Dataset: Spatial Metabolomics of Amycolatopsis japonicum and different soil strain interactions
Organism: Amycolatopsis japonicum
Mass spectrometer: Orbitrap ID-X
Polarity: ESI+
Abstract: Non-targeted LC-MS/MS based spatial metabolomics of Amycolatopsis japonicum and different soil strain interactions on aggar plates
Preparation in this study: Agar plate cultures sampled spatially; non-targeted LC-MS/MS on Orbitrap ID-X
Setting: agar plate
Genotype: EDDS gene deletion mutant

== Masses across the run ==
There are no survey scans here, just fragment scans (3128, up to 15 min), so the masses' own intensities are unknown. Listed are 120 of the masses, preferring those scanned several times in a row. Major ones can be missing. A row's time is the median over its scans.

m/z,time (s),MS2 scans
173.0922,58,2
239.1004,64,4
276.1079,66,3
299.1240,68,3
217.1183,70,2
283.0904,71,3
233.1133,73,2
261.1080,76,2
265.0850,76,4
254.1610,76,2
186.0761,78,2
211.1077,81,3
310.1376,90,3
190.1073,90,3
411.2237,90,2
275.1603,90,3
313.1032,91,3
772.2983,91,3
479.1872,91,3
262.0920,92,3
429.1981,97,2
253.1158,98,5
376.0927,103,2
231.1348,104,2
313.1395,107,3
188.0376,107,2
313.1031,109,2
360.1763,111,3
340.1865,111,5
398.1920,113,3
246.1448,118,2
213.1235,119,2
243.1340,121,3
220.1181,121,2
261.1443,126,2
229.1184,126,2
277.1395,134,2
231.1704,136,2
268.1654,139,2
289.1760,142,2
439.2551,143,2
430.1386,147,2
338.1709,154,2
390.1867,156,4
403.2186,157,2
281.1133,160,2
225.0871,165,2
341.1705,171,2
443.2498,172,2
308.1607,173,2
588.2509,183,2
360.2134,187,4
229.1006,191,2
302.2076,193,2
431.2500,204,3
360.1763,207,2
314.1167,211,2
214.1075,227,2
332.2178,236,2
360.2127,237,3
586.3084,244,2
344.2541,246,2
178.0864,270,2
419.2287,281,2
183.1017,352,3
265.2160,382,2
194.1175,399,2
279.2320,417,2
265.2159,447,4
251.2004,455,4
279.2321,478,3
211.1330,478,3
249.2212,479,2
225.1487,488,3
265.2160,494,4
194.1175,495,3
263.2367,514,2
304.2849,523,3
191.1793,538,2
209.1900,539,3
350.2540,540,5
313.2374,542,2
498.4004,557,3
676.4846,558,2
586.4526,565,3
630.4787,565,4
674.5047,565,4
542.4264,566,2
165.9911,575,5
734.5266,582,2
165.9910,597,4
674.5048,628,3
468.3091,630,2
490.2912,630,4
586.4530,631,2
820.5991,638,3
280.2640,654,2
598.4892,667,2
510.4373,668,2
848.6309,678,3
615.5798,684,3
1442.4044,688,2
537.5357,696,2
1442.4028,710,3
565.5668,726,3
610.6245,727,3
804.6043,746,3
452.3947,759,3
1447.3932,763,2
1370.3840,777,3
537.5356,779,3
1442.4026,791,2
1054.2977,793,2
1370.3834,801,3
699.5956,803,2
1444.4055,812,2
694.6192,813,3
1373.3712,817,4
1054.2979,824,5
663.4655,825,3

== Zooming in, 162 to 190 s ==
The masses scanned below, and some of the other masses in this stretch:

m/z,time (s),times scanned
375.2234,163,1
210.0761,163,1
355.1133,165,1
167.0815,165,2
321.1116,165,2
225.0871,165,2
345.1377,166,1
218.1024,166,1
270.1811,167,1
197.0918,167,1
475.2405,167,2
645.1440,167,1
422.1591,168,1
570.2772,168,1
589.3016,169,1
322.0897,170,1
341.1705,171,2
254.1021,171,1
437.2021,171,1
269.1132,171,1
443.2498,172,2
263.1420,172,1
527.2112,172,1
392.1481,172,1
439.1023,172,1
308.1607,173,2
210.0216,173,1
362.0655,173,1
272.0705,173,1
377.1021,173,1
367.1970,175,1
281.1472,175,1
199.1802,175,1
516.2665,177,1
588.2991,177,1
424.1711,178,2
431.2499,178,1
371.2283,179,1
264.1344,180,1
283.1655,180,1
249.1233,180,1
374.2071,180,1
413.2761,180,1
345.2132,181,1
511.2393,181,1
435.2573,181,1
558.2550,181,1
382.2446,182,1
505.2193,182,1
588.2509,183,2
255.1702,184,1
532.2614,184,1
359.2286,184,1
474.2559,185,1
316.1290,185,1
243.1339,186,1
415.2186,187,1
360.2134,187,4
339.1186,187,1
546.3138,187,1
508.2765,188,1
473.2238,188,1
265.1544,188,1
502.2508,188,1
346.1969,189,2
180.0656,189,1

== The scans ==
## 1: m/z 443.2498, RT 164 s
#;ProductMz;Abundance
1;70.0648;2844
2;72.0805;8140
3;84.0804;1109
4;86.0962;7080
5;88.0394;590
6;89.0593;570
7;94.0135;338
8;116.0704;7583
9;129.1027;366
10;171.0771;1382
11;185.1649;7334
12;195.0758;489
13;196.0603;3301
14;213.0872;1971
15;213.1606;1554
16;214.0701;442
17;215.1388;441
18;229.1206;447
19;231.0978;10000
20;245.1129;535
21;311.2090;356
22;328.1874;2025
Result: C20H35N4O7+; most likely C20H34N4O7 as [M+H]+. No structure assigned.
Assigned peaks:
  70.0648: C4H8N+
  72.0805: C4H10N+
  84.0804: C5H10N+
  86.0962: C5H12N+
  88.0394: C3H6NO2+
  89.0593: C4H9O2+
  116.0704: C5H10NO2+
  171.0771: C7H11N2O3+
  185.1649: C10H21N2O+
  195.0758: C9H11N2O3+
  196.0603: C9H10NO4+
  213.0872: C9H13N2O4+
  214.0701: C9H12NO5+
  215.1388: C10H19N2O3+
  231.0978: C9H15N2O5+
  245.1129: C10H17N2O5+

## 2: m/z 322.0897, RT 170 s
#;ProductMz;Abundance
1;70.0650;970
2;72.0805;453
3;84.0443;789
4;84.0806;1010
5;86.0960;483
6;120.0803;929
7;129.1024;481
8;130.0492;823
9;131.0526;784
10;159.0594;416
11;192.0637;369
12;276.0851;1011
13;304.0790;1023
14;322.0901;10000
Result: The ion is C13H17NNaO7+. This ion alone may not settle the call.
Assigned peaks:
  70.0650: C4H8N+
  72.0805: C4H10N+
  84.0443: C4H6NO+
  84.0806: C5H10N+
  86.0960: C5H12N+
  120.0803: C8H10N+
  130.0492: C5H8NO3+
  192.0637: C8H11NNaO3+
  304.0790: C13H15NNaO6+ (H2O lost)
  322.0901: C13H17NNaO7+ precursor

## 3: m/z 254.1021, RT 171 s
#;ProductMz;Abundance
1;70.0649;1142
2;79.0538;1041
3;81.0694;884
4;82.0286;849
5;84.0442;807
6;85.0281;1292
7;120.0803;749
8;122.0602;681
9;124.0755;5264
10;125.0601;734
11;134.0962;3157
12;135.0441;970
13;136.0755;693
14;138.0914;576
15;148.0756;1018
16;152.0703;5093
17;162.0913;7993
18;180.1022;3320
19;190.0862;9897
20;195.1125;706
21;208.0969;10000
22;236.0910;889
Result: The ion is C12H16NO5+.
Assigned peaks:
  70.0649: C4H8N+
  79.0538: C6H7+
  81.0694: C6H9+
  82.0286: C4H4NO+
  84.0442: C4H6NO+
  85.0281: C4H5O2+
  120.0803: C8H10N+
  122.0602: C7H8NO+
  124.0755: C7H10NO+
  125.0601: C7H9O2+
  134.0962: C9H12N+
  135.0441: C8H7O2+
  136.0755: C8H10NO+
  138.0914: C8H12NO+
  148.0756: C9H10NO+
  152.0703: C8H10NO2+
  162.0913: C10H12NO+ (C2H4O4 lost)
  180.1022: C10H14NO2+ (C2H2O3 lost)
  190.0862: C11H12NO2+ (CH2O2 + H2O lost)
  208.0969: C11H14NO3+ (CH2O2 lost)
  236.0910: C12H14NO4+ (H2O lost)

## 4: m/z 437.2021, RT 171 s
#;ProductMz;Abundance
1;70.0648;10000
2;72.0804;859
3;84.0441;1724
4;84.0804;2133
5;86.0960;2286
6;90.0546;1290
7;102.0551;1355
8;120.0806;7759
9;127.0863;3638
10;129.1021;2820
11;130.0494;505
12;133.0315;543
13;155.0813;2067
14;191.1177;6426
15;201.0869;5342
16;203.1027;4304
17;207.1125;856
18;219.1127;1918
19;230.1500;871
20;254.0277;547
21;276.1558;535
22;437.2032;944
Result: Tentative composition C20H29N4O7+. This ion alone may not settle the call.
Assigned peaks:
  70.0648: C4H8N+
  72.0804: C4H10N+
  84.0441: C4H6NO+
  84.0804: C5H10N+
  86.0960: C5H12N+
  90.0546: C3H8NO2+
  102.0551: C4H8NO2+
  120.0806: C8H10N+
  127.0863: C6H11N2O+
  129.1021: C6H13N2O+
  130.0494: C5H8NO3+
  155.0813: C7H11N2O2+
  191.1177: C11H15N2O+
  201.0869: C8H13N2O4+
  203.1027: C8H15N2O4+
  207.1125: C11H15N2O2+
  219.1127: C12H15N2O2+
  230.1500: C10H20N3O3+
  276.1558: C11H22N3O5+
  437.2032: C20H29N4O7+ precursor

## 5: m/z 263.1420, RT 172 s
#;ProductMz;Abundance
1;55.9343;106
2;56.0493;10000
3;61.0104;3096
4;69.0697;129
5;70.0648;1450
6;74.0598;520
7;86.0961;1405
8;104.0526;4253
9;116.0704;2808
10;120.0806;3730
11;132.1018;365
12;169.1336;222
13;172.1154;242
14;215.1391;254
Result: C11H23N2O3S+; most likely C11H22N2O3S as [M+H]+. No structure assigned.
Assigned peaks:
  56.0493: C3H6N+
  61.0104: C2H5S+
  70.0648: C4H8N+
  74.0598: C3H8NO+
  86.0961: C5H12N+
  104.0526: C4H10NS+
  116.0704: C5H10NO2+
  120.0806: C8H10N+
Ranked candidates for C11H22N2O3S [M+H]+:
  methionylisoleucine, CCC(C)C(NC(=O)C(N)CCSC)C(=O)O (0.42)
  other (0.58)

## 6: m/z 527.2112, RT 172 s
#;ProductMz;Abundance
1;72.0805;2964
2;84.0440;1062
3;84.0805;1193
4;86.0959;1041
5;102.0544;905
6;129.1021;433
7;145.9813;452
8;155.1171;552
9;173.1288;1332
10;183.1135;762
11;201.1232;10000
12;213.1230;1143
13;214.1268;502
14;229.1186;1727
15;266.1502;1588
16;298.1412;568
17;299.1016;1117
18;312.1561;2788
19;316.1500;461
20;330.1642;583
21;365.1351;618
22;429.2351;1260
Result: C19H36N4O11P+; most likely C19H35N4O11P as [M+H]+. No structure assigned.
Assigned peaks:
  72.0805: C4H10N+
  84.0440: C4H6NO+
  84.0805: C5H10N+
  86.0959: C5H12N+
  102.0544: C4H8NO2+
  129.1021: C6H13N2O+
  155.1171: C8H15N2O+
  173.1288: C8H17N2O2+
  183.1135: C7H20O3P+
  201.1232: C9H17N2O3+
  213.1230: C10H17N2O3+
  298.1412: C11H25NO6P+
  299.1016: C16H15N2O4+
  316.1500: C13H22N3O6+
  330.1642: C14H24N3O6+
  429.2351: C19H33N4O7+ (H3PO4 lost)

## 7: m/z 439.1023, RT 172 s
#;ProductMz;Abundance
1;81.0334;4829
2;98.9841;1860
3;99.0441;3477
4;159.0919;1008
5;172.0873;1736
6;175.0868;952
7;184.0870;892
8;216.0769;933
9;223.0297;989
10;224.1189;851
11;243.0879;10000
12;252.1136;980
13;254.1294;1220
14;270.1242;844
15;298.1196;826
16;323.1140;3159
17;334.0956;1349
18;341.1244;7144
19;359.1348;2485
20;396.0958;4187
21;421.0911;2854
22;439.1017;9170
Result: Level 3: related to the [M+H]+ ion of flavin mononucleotide, Cc1cc2nc3c(=O)[nH]c(=O)nc-3n(CC(O)C(O)C(O)COP(=O)(O)O)c2cc1C, with -H2O (-18.0106 Da). (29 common, 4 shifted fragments) That gives C17H20N4O8P+. Reads as water lost: an anhydro form, or an in-source dehydration ion of the same compound. Treat the relationship as a lead only.
Assigned peaks:
  81.0334: C5H5O+
  98.9841: H4O4P+
  99.0441: C5H7O2+
  159.0919: C10H11N2+
  172.0873: C10H10N3+
  175.0868: C10H11N2O+
  216.0769: C11H10N3O2+
  270.1242: C15H16N3O2+
  323.1140: C15H20N2O4P+
  334.0956: C15H17N3O4P+
  341.1244: C17H17N4O4+ (H3PO4 lost)
  359.1348: C17H19N4O5+ (HPO3 lost)
  396.0958: C16H19N3O7P+ (HNCO lost)
  421.0911: C17H18N4O7P+ (H2O lost)
  439.1017: C17H20N4O8P+ precursor

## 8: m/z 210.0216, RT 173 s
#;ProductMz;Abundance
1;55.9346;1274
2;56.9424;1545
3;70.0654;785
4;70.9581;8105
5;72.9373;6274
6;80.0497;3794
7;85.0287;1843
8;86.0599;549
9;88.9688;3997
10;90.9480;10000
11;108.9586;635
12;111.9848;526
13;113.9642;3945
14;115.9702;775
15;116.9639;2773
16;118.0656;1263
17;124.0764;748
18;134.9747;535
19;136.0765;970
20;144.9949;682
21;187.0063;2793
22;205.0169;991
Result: Likely inorganic or metal-containing ion.

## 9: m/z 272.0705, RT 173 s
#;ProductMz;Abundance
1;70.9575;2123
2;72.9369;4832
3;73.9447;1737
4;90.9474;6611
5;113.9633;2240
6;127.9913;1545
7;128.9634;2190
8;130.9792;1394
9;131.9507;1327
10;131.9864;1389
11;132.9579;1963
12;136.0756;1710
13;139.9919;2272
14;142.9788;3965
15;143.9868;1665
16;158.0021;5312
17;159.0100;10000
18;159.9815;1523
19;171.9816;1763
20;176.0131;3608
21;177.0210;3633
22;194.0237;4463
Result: Likely iron adduct ion: FeC11H20O4+.

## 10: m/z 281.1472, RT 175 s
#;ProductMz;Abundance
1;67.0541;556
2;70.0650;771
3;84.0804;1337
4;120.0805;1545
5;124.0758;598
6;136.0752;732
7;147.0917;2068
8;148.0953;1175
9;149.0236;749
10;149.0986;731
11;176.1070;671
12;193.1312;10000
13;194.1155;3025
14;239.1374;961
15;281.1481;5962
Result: C12H22N2NaO4+; most likely C12H22N2O4 as [M+Na]+. No structure assigned. Likely class: Carboxylic acids and derivatives.
Assigned peaks:
  67.0541: C5H7+
  70.0650: C4H8N+
  84.0804: C5H10N+
  120.0805: C8H10N+
  124.0758: C7H10NO+
  136.0752: C8H10NO+
  147.0917: C9H11N2+
  149.0236: C8H5O3+
  176.1070: C11H14NO+
  193.1312: C9H18N2NaO+ (C3H4O3 lost)
  194.1155: C9H17NNaO2+ (C3H5NO2 lost)
  281.1481: C12H22N2NaO4+ precursor
Ranked candidates for C12H22N2O4 [M+Na]+:
  CCCC(=O)NCCCCC(NC(C)=O)C(=O)O (in silico) (0.12)
  CC(=O)NCCCCCCC(NC(C)=O)C(=O)O (in silico) (0.03)
  other (0.85)

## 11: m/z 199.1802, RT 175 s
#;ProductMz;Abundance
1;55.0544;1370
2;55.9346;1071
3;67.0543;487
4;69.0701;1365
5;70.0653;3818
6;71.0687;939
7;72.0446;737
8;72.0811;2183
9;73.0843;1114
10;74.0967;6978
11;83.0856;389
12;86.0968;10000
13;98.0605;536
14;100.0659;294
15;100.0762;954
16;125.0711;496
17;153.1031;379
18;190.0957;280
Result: The ion is C11H23N2O+.
Assigned peaks:
  55.0544: C4H7+
  67.0543: C5H7+
  69.0701: C5H9+
  70.0653: C4H8N+
  72.0446: C3H6NO+
  72.0811: C4H10N+
  74.0967: C4H12N+
  86.0968: C5H12N+
  98.0605: C5H8NO+
  100.0762: C5H10NO+ (C6H13N lost)

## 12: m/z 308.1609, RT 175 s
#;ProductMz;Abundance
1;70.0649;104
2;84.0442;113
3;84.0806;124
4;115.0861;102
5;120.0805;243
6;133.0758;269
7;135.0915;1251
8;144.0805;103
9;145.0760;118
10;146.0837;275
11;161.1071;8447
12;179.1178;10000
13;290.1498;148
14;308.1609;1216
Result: Tentative composition C15H22N3O4+.
Assigned peaks:
  135.0915: C8H11N2+
  161.1071: C10H13N2+
  179.1178: C10H15N2O+
  308.1609: C15H22N3O4+ precursor

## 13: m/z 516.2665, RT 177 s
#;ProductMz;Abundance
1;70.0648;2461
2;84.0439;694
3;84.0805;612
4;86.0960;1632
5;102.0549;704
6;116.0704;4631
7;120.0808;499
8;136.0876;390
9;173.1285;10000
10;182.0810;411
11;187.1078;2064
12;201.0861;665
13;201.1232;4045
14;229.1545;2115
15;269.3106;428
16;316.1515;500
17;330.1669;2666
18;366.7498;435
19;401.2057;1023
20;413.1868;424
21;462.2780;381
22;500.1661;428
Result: C22H38N5O9+; most likely C22H37N5O9 as [M+H]+. No structure assigned.
Assigned peaks:
  70.0648: C4H8N+
  84.0439: C4H6NO+
  84.0805: C5H10N+
  86.0960: C5H12N+
  102.0549: C4H8NO2+
  116.0704: C5H10NO2+
  120.0808: C8H10N+
  173.1285: C8H17N2O2+
  182.0810: C9H12NO3+
  187.1078: C8H15N2O3+
  201.0861: C8H13N2O4+
  201.1232: C9H17N2O3+
  229.1545: C11H21N2O3+
  330.1669: C16H26O7+•
  401.2057: C20H27N5O4+•

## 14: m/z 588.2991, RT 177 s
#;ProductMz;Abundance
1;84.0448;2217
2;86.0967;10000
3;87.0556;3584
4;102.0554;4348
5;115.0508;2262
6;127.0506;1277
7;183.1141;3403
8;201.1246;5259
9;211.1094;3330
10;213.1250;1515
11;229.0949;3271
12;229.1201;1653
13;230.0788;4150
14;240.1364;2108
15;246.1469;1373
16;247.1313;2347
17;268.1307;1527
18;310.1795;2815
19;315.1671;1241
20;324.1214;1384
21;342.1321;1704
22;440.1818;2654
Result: C24H42N7O10+; most likely C24H41N7O10 as [M+H]+. No structure assigned.
Assigned peaks:
  84.0448: C4H6NO+
  86.0967: C5H12N+
  87.0556: C3H7N2O+
  102.0554: C4H8NO2+
  115.0508: C4H7N2O2+
  127.0506: C5H7N2O2+
  211.1094: C13H13N3+•
  213.1250: C13H15N3+•
  229.1201: C11H13N6+
  230.0788: C9H8N7O+
  240.1364: C14H16N4+•
  246.1469: C13H18N4O+•
  247.1313: C13H17N3O2+•
  268.1307: C13H14N7+
  310.1795: C20H24NO2+

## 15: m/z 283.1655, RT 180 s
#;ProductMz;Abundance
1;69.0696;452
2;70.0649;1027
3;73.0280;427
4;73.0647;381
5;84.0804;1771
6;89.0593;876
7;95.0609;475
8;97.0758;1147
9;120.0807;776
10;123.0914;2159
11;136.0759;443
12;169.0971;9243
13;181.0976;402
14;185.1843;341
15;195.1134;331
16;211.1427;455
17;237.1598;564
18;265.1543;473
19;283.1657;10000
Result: The ion is C14H23N2O4+.
Assigned peaks:
  69.0696: C5H9+
  70.0649: C4H8N+
  73.0280: C3H5O2+
  73.0647: C4H9O+
  84.0804: C5H10N+
  95.0609: C5H7N2+
  97.0758: C5H9N2+
  120.0807: C8H10N+
  123.0914: C7H11N2+
  136.0759: C8H10NO+
  169.0971: C8H13N2O2+
  181.0976: C9H13N2O2+
  237.1598: C13H21N2O2+ (CH2O2 lost)
  265.1543: C14H21N2O3+ (H2O lost)
  283.1657: C14H23N2O4+ precursor

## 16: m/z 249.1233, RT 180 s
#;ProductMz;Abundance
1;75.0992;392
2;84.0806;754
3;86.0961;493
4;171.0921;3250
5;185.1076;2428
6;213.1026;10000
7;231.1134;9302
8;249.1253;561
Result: C13H17N2O3+; most likely C13H16N2O3 as [M+H]+. No structure assigned.
Assigned peaks:
  84.0806: C5H10N+
  86.0961: C5H12N+
  171.0921: C11H11N2+ (C2H6O3 lost)
  185.1076: C12H13N2+ (CH2O2 + H2O lost)
  213.1026: C13H13N2O+ (2 H2O lost)
  231.1134: C13H15N2O2+ (H2O lost)
  249.1253: C13H17N2O3+ precursor

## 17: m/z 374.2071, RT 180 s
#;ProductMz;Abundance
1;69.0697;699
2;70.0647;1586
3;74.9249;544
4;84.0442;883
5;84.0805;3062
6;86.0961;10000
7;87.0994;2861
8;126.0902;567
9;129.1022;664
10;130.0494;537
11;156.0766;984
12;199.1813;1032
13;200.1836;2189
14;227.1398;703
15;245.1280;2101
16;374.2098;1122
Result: Tentative composition C20H28N3O4+.
Assigned peaks:
  69.0697: C5H9+
  70.0647: C4H8N+
  84.0442: C4H6NO+
  84.0805: C5H10N+
  86.0961: C5H12N+
  126.0902: C7H12NO+
  129.1022: C6H13N2O+
  130.0494: C5H8NO3+
  156.0766: C6H10N3O2+
  245.1280: C14H17N2O2+
  374.2098: C20H28N3O4+ precursor

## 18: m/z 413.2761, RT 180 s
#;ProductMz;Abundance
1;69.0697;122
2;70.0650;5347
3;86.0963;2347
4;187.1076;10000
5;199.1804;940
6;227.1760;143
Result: Tentatively CCC(C)C(NC(=O)C(N)CC(C)C)C(=O)N1CCCC1C(=O)NC(C)C(=O)O or a related isomer (C20H36N4O5, [M+H]+).
Assigned peaks:
  70.0650: C4H8N+
  86.0963: C5H12N+
  187.1076: C8H15N2O3+
  199.1804: C11H23N2O+
Ranked candidates for C20H36N4O5 [M+H]+:
  CCC(C)C(NC(=O)C(N)CC(C)C)C(=O)N1CCCC1C(=O)NC(C)C(=O)O (0.18)
  CCC(C)C(N)C(=O)NC(C(=O)N1CCCC1C(=O)NC(C)C(=O)O)C(C)CC (in silico) (0.06)
  other (0.76)

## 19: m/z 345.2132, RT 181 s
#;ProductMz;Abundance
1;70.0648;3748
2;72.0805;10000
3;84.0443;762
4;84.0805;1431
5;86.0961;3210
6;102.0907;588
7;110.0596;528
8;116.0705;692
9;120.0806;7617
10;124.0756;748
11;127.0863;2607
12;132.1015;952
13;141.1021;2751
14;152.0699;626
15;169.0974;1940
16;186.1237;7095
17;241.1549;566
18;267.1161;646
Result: C15H29N4O5+; most likely C15H28N4O5 as [M+H]+. No structure assigned. A better scan would help confirm this.
Assigned peaks:
  70.0648: C4H8N+
  72.0805: C4H10N+
  84.0443: C4H6NO+
  84.0805: C5H10N+
  86.0961: C5H12N+
  102.0907: C5H12NO+
  110.0596: C6H8NO+
  116.0705: C5H10NO2+
  120.0806: C8H10N+
  124.0756: C7H10NO+
  127.0863: C6H11N2O+
  132.1015: C6H14NO2+
  141.1021: C7H13N2O+
  152.0699: C8H10NO2+
  169.0974: C8H13N2O2+
  186.1237: C8H16N3O2+
  241.1549: C12H21N2O3+
Ranked candidates for C15H28N4O5 [M+H]+:
  Asn-Val-Ile, CCC(C)C(NC(=O)C(NC(=O)C(N)CC(N)=O)C(C)C)C(=O)O (0.08)
  Asn-Val-Leu, CC(C)CC(NC(=O)C(NC(=O)C(N)CC(N)=O)C(C)C)C(=O)O (0.04)
  other (0.88)

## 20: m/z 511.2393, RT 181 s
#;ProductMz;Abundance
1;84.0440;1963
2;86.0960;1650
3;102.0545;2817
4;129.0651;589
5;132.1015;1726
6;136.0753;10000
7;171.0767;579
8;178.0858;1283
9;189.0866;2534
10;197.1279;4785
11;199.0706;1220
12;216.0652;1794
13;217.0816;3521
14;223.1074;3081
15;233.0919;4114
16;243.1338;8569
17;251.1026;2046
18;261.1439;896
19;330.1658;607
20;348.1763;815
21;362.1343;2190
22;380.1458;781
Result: C23H35N4O9+; most likely C23H34N4O9 as [M+H]+. No structure assigned. Likely class: Polypeptides.
Assigned peaks:
  84.0440: C4H6NO+
  86.0960: C5H12N+
  102.0545: C4H8NO2+
  129.0651: C5H9N2O2+
  132.1015: C6H14NO2+
  136.0753: C8H10NO+
  171.0767: C7H11N2O3+
  178.0858: C10H12NO2+
  189.0866: C7H13N2O4+
  197.1279: C10H17N2O2+
  199.0706: C8H11N2O4+
  216.0652: C12H10NO3+
  217.0816: C8H13N2O5+
  223.1074: C11H15N2O3+
  233.0919: C12H13N2O3+
  243.1338: C11H19N2O4+
  251.1026: C12H15N2O4+
  261.1439: C11H21N2O5+
  330.1658: C14H24N3O6+
  348.1763: C14H26N3O7+
  362.1343: C17H20N3O6+

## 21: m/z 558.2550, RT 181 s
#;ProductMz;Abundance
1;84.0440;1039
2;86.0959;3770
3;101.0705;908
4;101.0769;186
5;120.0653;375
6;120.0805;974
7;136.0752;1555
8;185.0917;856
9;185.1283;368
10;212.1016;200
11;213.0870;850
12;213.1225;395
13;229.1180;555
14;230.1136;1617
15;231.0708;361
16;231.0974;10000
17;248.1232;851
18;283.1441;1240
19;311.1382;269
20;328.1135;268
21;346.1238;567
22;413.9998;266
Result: C27H36N5O8+; most likely C27H35N5O8 as [M+H]+. No structure assigned. Likely class: Polypeptides.
Assigned peaks:
  84.0440: C4H6NO+
  86.0959: C5H12N+
  101.0705: C4H9N2O+
  120.0805: C8H10N+
  136.0752: C8H10NO+
  185.0917: C8H13N2O3+
  213.0870: C9H13N2O4+
  229.1180: C10H17N2O4+
  230.1136: C9H16N3O4+
  231.0974: C9H15N2O5+
  248.1232: C9H18N3O5+
  283.1441: C17H19N2O2+
  346.1238: C13H20N3O8+
Ranked candidates for C27H35N5O8 [M+H]+:
  CC(O)C(NC(=O)C(CCC(N)=O)NC(=O)C(Cc1ccccc1)NC(=O)C(N)Cc1ccc(O)cc1)C(=O)O (in silico) (0.05)
  CC(O)C(NC(=O)C(CCC(N)=O)NC(=O)C(Cc1ccc(O)cc1)NC(=O)C(N)Cc1ccccc1)C(=O)O (in silico) (0.05)
  other (0.90)

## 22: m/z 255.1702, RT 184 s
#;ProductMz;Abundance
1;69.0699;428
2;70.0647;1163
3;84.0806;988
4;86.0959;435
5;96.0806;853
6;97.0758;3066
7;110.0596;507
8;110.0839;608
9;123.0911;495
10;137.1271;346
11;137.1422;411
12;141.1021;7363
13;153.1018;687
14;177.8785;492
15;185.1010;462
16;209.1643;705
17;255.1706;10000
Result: Tentative composition C13H23N2O3+.
Assigned peaks:
  69.0699: C5H9+
  70.0647: C4H8N+
  84.0806: C5H10N+
  86.0959: C5H12N+
  96.0806: C6H10N+
  97.0758: C5H9N2+
  110.0596: C6H8NO+
  123.0911: C7H11N2+
  141.1021: C7H13N2O+
  153.1018: C8H13N2O+
  209.1643: C12H21N2O+ (CH2O2 lost)
  255.1706: C13H23N2O3+ precursor

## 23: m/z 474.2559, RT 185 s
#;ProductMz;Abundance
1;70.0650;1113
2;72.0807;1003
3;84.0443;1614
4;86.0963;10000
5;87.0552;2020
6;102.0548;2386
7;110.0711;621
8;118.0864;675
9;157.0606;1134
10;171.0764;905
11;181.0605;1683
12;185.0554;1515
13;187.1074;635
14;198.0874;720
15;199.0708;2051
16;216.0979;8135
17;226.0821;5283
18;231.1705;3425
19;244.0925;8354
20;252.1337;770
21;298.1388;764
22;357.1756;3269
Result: C20H36N5O8+; most likely C20H35N5O8 as [M+H]+. No structure assigned.
Assigned peaks:
  70.0650: C4H8N+
  72.0807: C4H10N+
  84.0443: C4H6NO+
  86.0963: C5H12N+
  87.0552: C3H7N2O+
  102.0548: C4H8NO2+
  110.0711: C5H8N3+
  118.0864: C5H12NO2+
  157.0606: C6H9N2O3+
  171.0764: C7H11N2O3+
  181.0605: C8H9N2O3+
  185.0554: C7H9N2O4+
  187.1074: C8H15N2O3+
  198.0874: C8H12N3O3+
  199.0708: C8H11N2O4+
  216.0979: C8H14N3O4+
  226.0821: C9H12N3O4+
  231.1705: C11H23N2O3+
  244.0925: C9H14N3O5+
  252.1337: C12H18N3O3+
  298.1388: C13H20N3O5+
  357.1756: C15H25N4O6+
Ranked candidates for C20H35N5O8 [M+H]+:
  CC(C)CC(NC(=O)C(CCC(=O)O)NC(=O)C(N)CC(N)=O)C(=O)NC(C(=O)O)C(C)C (in silico) (0.10)
  CCC(C)C(NC(=O)C(CCC(=O)O)NC(=O)C(N)CC(N)=O)C(=O)NC(C(=O)O)C(C)C (in silico) (0.03)
  other (0.87)

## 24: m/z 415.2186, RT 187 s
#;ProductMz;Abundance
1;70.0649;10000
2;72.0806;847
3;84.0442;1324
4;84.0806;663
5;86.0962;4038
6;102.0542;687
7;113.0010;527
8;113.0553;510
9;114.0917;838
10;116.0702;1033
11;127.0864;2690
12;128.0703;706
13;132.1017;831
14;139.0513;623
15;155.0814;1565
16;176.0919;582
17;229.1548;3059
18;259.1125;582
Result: C18H31N4O7+; most likely C18H30N4O7 as [M+H]+. No structure assigned. Likely class: Polypeptides.
Assigned peaks:
  70.0649: C4H8N+
  72.0806: C4H10N+
  84.0442: C4H6NO+
  84.0806: C5H10N+
  86.0962: C5H12N+
  102.0542: C4H8NO2+
  114.0917: C6H12NO+
  116.0702: C5H10NO2+
  127.0864: C6H11N2O+
  128.0703: C6H10NO2+
  132.1017: C6H14NO2+
  155.0814: C7H11N2O2+
  176.0919: C7H14NO4+
  229.1548: C11H21N2O3+
Ranked candidates for C18H30N4O7 [M+H]+:
  CCC(C)C(NC(=O)C1CCCN1C(=O)CNC(=O)C(N)CCC(=O)O)C(=O)O (in silico) (0.06)
  CC(C)CC(NC(=O)C1CCCN1C(=O)CNC(=O)C(N)CCC(=O)O)C(=O)O (in silico) (0.04)
  other (0.90)

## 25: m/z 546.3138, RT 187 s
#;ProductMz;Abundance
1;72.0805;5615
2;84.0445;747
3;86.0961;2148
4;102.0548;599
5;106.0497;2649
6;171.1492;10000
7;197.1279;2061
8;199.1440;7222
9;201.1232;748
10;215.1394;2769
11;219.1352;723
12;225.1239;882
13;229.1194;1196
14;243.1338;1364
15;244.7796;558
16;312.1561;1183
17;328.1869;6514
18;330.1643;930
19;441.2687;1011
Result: C24H44N5O9+; most likely C24H43N5O9 as [M+H]+. No structure assigned.
Assigned peaks:
  72.0805: C4H10N+
  84.0445: C4H6NO+
  86.0961: C5H12N+
  102.0548: C4H8NO2+
  106.0497: C3H8NO3+
  171.1492: C9H19N2O+
  197.1279: C10H17N2O2+
  199.1440: C10H19N2O2+
  201.1232: C9H17N2O3+
  215.1394: C10H19N2O3+
  225.1239: C11H17N2O3+
  243.1338: C11H19N2O4+
  328.1869: C15H26N3O5+
  330.1643: C14H24N3O6+
  441.2687: C21H37N4O6+

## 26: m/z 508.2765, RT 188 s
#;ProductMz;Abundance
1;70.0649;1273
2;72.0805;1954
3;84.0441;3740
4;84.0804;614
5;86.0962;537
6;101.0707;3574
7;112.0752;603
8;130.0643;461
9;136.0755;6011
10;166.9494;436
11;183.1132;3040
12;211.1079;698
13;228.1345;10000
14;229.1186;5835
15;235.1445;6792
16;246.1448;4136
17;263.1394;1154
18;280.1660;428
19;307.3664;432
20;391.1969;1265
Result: Likely CC(C)C(NC(=O)C(CCC(N)=O)NC(=O)C(NC(=O)C(N)Cc1ccc(O)cc1)C(C)C)C(=O)O or a close isomer (C24H37N5O7, [M+H]+).
Assigned peaks:
  70.0649: C4H8N+
  72.0805: C4H10N+
  84.0441: C4H6NO+
  84.0804: C5H10N+
  86.0962: C5H12N+
  101.0707: C4H9N2O+
  112.0752: C6H10NO+
  130.0643: C9H8N+
  136.0755: C8H10NO+
  183.1132: C9H15N2O2+
  211.1079: C10H15N2O3+
  228.1345: C10H18N3O3+
  229.1186: C10H17N2O4+
  235.1445: C13H19N2O2+
  246.1448: C10H20N3O4+
  263.1394: C14H19N2O3+
  280.1660: C14H22N3O3+
  391.1969: C19H27N4O5+

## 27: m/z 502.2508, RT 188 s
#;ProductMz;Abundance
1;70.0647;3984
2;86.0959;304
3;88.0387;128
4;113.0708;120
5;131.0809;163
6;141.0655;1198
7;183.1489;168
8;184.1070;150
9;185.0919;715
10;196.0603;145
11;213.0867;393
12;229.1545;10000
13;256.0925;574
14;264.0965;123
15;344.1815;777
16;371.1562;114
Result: C21H36N5O9+; most likely C21H35N5O9 as [M+H]+. No structure assigned.
Assigned peaks:
  70.0647: C4H8N+
  141.0655: C6H9N2O2+
  185.0919: C8H13N2O3+
  229.1545: C11H21N2O3+
  256.0925: C10H14N3O5+
  344.1815: C15H26N3O6+

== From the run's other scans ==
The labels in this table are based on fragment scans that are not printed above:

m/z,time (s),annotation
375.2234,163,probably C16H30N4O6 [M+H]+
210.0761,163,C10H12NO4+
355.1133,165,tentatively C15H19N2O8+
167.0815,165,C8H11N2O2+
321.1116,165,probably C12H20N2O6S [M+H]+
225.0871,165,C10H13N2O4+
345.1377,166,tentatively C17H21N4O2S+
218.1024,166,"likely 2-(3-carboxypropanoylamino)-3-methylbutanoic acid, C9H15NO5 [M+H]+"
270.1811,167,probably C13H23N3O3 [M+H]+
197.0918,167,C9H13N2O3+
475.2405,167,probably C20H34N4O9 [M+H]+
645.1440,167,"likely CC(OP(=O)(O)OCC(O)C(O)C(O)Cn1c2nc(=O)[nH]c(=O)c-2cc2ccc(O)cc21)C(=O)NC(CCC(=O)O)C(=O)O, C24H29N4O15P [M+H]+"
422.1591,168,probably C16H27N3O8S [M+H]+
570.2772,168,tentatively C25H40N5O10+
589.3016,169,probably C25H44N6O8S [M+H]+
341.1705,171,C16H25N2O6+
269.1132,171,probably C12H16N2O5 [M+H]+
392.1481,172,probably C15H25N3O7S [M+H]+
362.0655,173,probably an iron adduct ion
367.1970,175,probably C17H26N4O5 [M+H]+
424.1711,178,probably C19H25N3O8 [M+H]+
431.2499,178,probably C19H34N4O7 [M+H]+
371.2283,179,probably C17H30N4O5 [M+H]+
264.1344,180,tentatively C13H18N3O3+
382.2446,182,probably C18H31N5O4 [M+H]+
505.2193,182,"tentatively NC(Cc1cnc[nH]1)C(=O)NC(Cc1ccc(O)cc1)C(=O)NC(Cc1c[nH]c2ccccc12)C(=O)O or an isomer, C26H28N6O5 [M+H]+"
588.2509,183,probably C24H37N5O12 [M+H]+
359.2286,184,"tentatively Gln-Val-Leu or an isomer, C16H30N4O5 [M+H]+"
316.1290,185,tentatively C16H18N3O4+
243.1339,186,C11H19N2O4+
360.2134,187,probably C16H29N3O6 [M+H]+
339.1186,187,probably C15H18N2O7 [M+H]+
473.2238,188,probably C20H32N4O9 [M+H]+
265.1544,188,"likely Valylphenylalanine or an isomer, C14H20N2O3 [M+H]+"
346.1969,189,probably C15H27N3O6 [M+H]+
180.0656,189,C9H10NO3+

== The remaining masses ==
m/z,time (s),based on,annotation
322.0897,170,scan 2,probably C13H17NNaO7+
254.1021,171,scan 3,C12H16NO5+
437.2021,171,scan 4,tentatively C20H29N4O7+
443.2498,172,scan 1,probably C20H34N4O7 [M+H]+
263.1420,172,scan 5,probably C11H22N2O3S [M+H]+
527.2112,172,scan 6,probably C19H35N4O11P [M+H]+
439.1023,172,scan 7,C17H20N4O8P+
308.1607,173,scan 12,tentatively C15H22N3O4+
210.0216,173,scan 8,probably an inorganic or metal-containing ion
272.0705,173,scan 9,probably an iron adduct ion
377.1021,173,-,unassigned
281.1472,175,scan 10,probably C12H22N2O4 [M+Na]+
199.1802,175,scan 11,C11H23N2O+
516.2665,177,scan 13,probably C22H37N5O9 [M+H]+
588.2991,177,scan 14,probably C24H41N7O10 [M+H]+
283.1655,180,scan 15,C14H23N2O4+
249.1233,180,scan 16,probably C13H16N2O3 [M+H]+
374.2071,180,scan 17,tentatively C20H28N3O4+
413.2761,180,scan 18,"tentatively CCC(C)C(NC(=O)C(N)CC(C)C)C(=O)N1CCCC1C(=O)NC(C)C(=O)O or an isomer, C20H36N4O5 [M+H]+"
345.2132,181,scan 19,probably C15H28N4O5 [M+H]+
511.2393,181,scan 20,probably C23H34N4O9 [M+H]+
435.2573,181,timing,probably [M+Na]+ of the molecule that gives 413.2761 (C20H36N4O5)
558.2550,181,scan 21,probably C27H35N5O8 [M+H]+
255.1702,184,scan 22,tentatively C13H23N2O3+
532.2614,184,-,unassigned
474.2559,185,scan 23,probably C20H35N5O8 [M+H]+
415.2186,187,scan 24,probably C18H30N4O7 [M+H]+
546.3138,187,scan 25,probably C24H43N5O9 [M+H]+
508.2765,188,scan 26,"likely CC(C)C(NC(=O)C(CCC(N)=O)NC(=O)C(NC(=O)C(N)Cc1ccc(O)cc1)C(C)C)C(=O)O or an isomer, C24H37N5O7 [M+H]+"
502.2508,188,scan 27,probably C21H35N5O9 [M+H]+

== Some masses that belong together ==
- At 180 s, 2 masses probably come from one molecule, tentatively CCC(C)C(NC(=O)C(N)CC(C)C)C(=O)N1CCCC1C(=O)NC(C)C(=O)O or an isomer (C20H36N4O5): 413.2761 [M+H]+ and 435.2573 [M+Na]+.